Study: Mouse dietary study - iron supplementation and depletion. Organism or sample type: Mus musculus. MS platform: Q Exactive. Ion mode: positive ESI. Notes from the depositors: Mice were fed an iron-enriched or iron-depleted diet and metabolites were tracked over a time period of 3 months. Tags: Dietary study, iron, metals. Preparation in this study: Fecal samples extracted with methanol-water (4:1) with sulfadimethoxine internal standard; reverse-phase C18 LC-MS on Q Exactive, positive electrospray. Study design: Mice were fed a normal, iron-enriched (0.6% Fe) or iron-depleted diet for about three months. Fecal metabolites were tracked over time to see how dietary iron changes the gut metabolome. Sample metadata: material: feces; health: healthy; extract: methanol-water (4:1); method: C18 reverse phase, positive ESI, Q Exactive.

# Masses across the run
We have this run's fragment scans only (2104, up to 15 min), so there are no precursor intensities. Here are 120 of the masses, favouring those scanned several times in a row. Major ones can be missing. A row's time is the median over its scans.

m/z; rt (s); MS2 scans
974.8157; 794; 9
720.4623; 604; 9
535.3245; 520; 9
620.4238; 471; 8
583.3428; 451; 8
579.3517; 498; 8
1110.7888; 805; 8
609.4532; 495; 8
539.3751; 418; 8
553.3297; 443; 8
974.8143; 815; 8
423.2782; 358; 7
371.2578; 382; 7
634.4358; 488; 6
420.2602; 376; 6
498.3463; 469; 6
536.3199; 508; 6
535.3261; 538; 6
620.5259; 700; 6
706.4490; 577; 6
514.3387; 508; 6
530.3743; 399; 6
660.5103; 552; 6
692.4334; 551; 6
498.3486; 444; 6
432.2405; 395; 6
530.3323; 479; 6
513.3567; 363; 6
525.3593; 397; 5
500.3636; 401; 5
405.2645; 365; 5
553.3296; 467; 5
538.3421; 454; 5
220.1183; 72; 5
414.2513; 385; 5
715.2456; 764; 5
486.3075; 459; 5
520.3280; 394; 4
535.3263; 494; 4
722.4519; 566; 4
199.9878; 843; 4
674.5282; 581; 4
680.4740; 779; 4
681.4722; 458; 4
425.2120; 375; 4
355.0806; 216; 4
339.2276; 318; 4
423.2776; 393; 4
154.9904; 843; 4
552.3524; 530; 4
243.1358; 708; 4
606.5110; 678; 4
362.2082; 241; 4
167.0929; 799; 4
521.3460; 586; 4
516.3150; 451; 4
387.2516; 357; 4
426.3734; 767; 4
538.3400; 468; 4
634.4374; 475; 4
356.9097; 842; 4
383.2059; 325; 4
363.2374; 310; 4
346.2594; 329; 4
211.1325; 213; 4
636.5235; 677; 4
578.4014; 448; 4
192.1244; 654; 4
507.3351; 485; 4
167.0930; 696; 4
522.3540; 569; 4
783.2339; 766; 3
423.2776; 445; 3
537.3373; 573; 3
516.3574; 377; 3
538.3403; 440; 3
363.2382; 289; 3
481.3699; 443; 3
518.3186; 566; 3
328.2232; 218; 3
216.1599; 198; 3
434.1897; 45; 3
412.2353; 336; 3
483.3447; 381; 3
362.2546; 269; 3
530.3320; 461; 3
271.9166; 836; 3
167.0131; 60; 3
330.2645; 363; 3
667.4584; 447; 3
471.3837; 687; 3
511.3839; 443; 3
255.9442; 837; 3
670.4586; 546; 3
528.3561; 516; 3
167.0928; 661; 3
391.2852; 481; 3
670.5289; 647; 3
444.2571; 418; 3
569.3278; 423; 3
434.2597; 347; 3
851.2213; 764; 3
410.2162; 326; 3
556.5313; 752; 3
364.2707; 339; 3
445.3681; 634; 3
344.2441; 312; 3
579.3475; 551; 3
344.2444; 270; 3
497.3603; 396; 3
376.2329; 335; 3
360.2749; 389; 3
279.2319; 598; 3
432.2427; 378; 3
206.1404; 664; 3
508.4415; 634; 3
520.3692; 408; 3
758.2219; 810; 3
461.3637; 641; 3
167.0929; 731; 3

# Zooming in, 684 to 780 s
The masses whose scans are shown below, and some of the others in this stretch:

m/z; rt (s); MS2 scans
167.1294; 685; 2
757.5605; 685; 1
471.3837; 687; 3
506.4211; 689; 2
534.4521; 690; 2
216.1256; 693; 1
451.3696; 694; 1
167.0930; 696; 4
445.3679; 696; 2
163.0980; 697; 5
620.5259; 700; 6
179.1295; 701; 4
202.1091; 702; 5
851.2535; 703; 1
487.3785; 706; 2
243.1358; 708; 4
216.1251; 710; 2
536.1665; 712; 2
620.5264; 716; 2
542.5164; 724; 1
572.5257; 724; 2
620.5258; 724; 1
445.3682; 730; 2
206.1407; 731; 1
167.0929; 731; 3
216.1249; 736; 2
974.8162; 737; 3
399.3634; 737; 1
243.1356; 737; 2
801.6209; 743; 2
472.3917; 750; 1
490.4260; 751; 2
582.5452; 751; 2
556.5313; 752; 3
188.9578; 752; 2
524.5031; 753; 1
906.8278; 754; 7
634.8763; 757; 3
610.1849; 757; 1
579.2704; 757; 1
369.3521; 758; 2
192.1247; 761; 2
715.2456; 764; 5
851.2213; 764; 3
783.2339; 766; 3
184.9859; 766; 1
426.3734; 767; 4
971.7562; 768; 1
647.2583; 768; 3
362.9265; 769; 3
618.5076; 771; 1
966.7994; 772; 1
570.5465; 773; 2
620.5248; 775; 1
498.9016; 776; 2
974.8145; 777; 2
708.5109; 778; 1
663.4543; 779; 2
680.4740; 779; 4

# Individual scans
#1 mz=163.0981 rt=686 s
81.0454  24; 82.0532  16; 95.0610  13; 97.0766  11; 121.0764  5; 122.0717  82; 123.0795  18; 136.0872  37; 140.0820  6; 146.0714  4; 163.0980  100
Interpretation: Fragment formulas: 136.0872 C7H10N3+, 122.0717 C6H8N3+. Composition C8H11N4+; not identified further.

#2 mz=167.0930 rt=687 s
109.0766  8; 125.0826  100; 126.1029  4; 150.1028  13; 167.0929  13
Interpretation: Assigned ions: 125.0826 C5H9N4+, 109.0766 C6H9N2+. Likely formula C7H10N4O ([M+H]+, ion C7H11N4O+). Likely class: Organonitrogen compounds.
Candidates for C7H10N4O [M+H]+, with the chance of each:
- CC(=O)Nc1nc(C)nc(C)n1 (in silico) (0.06)
- CC(=O)Nc1nnc(C)c(C)n1 (in silico) (0.05)
- N-[6-(methylamino)pyrimidin-4-yl]acetamide, CNc1cc(NC(C)=O)ncn1 (0.04)
- something else (0.85)

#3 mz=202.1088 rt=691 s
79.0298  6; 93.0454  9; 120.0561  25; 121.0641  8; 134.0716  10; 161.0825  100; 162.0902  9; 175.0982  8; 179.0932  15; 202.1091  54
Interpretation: Fragments: 161.0825 C8H9N4+, 134.0716 C7H8N3+, 120.0561 C6H6N3+, 93.0454 C5H5N2+. Composition C10H12N5+; not identified further.

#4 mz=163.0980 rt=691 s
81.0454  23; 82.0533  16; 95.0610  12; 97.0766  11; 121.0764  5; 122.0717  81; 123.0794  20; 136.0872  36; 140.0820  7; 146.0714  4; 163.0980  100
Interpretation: Assigned product ions: 136.0872 C7H10N3+, 122.0717 C6H8N3+, 81.0454 C4H5N2+. Composition C8H11N4+; not identified further.

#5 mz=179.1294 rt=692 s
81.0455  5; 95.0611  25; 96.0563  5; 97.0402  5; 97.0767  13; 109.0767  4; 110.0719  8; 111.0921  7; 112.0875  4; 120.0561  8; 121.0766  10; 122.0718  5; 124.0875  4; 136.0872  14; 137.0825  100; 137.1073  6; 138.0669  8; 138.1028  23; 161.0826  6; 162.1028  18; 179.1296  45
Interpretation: Peaks explained: 137.0825 C6H9N4+, 95.0611 C5H7N2+. Composition C9H15N4+; not identified further.

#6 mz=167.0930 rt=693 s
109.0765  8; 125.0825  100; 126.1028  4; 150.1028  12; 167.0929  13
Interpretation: Assigned product ions: 125.0825 C5H9N4+, 109.0765 C6H9N2+. Likely formula C7H10N4O ([M+H]+, ion C7H11N4O+). Likely class: Organonitrogen compounds.
Candidates for C7H10N4O [M+H]+, with the chance of each:
- CC(=O)Nc1nc(C)nc(C)n1 (in silico) (0.06)
- CC(=O)Nc1nnc(C)c(C)n1 (in silico) (0.05)
- N-[6-(methylamino)pyrimidin-4-yl]acetamide, CNc1cc(NC(C)=O)ncn1 (0.04)
- something else (0.85)

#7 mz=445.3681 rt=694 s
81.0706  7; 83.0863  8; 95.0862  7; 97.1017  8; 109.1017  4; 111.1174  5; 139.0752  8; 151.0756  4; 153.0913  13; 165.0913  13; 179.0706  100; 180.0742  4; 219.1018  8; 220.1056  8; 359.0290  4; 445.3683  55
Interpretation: Peaks explained: 179.0706 C10H11O3+, 165.0913 C10H13O2+. Composition C29H49O3+; not identified further.

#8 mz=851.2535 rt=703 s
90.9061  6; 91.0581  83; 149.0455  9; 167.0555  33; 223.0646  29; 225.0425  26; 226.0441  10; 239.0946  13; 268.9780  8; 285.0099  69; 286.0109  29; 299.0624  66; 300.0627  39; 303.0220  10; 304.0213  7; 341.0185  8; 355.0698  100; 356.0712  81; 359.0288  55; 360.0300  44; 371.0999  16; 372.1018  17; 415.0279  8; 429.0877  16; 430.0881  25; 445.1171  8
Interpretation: Likely siloxane background ion.

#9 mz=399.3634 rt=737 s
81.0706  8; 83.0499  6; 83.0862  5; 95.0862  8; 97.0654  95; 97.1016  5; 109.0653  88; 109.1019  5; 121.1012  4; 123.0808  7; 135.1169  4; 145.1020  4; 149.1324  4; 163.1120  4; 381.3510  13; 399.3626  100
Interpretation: Fragments: 109.0653 C7H9O+, 97.0654 C6H9O+, 95.0862 C7H11+. [M+H]+ of C28H46O; best candidate, uncertain: campest-4-en-3-one, CC(C)C(C)CCC(C)C1CCC2C3CCC4=CC(=O)CCC4(C)C3CCC12C. Likely class: Steroids and steroid derivatives.
Candidates for C28H46O [M+H]+, with the chance of each:
- campest-4-en-3-one, CC(C)C(C)CCC(C)C1CCC2C3CCC4=CC(=O)CCC4(C)C3CCC12C (0.70)
- CCC(C)CCCC(C)C1CCC2C3CCC4=CC(=O)CCC4(C)C3CCC12C (0.03)
- something else (0.27)

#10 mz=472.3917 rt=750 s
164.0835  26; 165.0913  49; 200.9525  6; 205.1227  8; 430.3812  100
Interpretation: Precursor loses C2H2O to 430.3812. Formula candidates: C27H55NO3P+, score 0.29; C29H50N3O2+, score 0.11. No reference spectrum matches.

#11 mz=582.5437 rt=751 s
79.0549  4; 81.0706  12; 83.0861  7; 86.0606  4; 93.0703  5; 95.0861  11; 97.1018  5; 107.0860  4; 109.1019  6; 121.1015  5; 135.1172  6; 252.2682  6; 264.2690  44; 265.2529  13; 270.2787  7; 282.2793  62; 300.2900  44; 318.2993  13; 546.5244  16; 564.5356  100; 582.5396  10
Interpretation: Precursor loses H2O to 564.5356, 2 H2O to 546.5244. A weak lead: Cer 36:1;O3, C36H71NO4, [M+H]+.

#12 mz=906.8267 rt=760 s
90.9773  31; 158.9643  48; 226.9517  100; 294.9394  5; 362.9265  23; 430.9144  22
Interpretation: Likely salt cluster ion. A better scan would help confirm this.

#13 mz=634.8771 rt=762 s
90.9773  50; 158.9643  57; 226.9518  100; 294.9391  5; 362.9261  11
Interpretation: Likely salt cluster ion.

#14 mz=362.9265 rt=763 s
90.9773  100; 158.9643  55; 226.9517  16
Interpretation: Likely salt cluster ion.

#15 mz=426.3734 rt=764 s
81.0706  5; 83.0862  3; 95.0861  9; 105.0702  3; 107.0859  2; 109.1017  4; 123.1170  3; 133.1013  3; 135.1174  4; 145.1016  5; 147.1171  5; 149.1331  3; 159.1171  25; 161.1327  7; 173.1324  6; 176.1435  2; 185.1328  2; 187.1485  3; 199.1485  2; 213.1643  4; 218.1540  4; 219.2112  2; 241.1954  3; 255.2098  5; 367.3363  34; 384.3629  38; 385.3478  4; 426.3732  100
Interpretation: Precursor loses C2H2O to 384.3629. Assigned product ions: 384.3629 C27H46N+, 367.3363 C27H43+, 159.1171 C12H15+, 95.0861 C7H11+. Tentative composition C29H48NO+. Likely class: Steroids and steroid derivatives.
Candidates, with the chance of each:
- CC(=O)NC1CCC2(C)C(=CC=C3C2CCC2(C)C3CCC2C(C)CCCC(C)C)C1 as [M+H]+ (0.07)
- CC(=O)NC1CC2C3CCC(C(C)CCCC(C)C)C3(C)CCC2C2(C)CCC(O)CC12O as [M+H-2H2O]+ (0.04)
- something else (0.89)

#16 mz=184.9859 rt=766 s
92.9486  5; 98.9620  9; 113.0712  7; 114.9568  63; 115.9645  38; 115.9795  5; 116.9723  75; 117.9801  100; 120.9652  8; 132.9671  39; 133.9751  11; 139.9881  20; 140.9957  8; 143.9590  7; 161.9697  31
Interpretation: Likely inorganic or metal-containing ion.

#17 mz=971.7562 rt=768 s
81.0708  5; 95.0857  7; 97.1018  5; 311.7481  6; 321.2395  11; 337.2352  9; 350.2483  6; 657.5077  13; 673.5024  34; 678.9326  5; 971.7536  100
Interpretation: Peaks explained: 673.5024 C39H70NaO7+, 657.5077 C39H70NaO6+. Tentative composition C57H104NaO10+.

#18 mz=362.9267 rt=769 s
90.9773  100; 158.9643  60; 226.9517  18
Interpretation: Likely salt cluster ion.

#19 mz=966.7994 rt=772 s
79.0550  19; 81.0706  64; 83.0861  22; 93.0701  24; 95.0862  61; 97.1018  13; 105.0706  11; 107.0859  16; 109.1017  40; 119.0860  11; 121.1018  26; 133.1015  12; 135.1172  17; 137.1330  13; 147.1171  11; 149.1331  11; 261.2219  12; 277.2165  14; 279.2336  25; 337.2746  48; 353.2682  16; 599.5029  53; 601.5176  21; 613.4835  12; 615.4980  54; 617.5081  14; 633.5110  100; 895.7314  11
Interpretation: Fragments: 633.5110 C39H69O6+, 337.2746 C21H37O3+, 95.0862 C7H11+, 81.0706 C6H9+. Tentative composition C57H108NO10+.

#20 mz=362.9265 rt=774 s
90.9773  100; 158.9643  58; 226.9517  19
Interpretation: Likely salt cluster ion.

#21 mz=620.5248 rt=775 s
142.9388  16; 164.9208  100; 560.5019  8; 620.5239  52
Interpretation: Likely inorganic or metal-containing ion.

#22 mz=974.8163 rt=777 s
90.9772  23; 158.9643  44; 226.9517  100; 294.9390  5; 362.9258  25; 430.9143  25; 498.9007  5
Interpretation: Likely salt cluster ion.

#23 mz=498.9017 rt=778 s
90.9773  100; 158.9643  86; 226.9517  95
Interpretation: Likely salt cluster ion.

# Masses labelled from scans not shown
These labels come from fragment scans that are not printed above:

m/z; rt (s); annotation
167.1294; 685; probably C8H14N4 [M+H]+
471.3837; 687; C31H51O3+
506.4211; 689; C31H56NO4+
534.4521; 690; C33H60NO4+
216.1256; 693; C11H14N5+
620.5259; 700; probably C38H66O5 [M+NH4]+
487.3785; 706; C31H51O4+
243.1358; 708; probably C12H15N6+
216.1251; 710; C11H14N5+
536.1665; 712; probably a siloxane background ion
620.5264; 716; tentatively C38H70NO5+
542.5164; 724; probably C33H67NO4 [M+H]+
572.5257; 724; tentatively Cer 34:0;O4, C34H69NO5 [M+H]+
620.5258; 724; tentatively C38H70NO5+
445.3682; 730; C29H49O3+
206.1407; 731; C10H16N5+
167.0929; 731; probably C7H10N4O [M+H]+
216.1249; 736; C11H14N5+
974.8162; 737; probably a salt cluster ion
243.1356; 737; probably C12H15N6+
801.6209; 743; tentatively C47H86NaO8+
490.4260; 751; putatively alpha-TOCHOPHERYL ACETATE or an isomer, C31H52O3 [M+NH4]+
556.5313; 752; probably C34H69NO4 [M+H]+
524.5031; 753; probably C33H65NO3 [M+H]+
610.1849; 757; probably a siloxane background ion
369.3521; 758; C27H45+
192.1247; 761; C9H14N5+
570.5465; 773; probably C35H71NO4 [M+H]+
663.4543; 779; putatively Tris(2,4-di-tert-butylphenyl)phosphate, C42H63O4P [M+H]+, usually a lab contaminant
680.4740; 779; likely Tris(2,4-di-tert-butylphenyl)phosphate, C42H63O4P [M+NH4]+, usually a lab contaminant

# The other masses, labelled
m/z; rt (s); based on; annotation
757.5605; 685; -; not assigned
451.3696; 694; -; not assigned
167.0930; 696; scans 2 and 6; probably C7H10N4O [M+H]+
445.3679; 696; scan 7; C29H49O3+
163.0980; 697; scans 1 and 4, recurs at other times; C8H11N4+ (perhaps background, or a peak's tail)
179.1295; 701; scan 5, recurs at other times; C9H15N4+ (perhaps background, or a peak's tail)
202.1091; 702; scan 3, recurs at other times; C10H12N5+ (perhaps background, or a peak's tail)
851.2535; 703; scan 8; probably a siloxane background ion
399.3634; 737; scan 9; tentatively campest-4-en-3-one, C28H46O [M+H]+
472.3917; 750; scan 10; not assigned
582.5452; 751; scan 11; tentatively Cer 36:1;O3, C36H71NO4 [M+H]+
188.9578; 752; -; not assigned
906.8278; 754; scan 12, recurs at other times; probably a salt cluster ion (perhaps background, or a peak's tail)
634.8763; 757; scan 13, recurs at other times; probably a salt cluster ion (perhaps background, or a peak's tail)
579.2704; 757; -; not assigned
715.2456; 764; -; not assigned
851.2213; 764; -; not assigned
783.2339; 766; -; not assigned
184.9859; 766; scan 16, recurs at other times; probably an inorganic or metal-containing ion (perhaps background, or a peak's tail)
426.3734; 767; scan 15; tentatively C29H48NO+
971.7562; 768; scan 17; tentatively C57H104NaO10+
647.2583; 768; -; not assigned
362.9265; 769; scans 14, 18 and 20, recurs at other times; probably a salt cluster ion (perhaps background, or a peak's tail)
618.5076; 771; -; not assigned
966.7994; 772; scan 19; tentatively C57H108NO10+
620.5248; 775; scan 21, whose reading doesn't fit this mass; not assigned
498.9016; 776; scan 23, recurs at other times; probably a salt cluster ion (perhaps background, or a peak's tail)
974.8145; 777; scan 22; probably a salt cluster ion
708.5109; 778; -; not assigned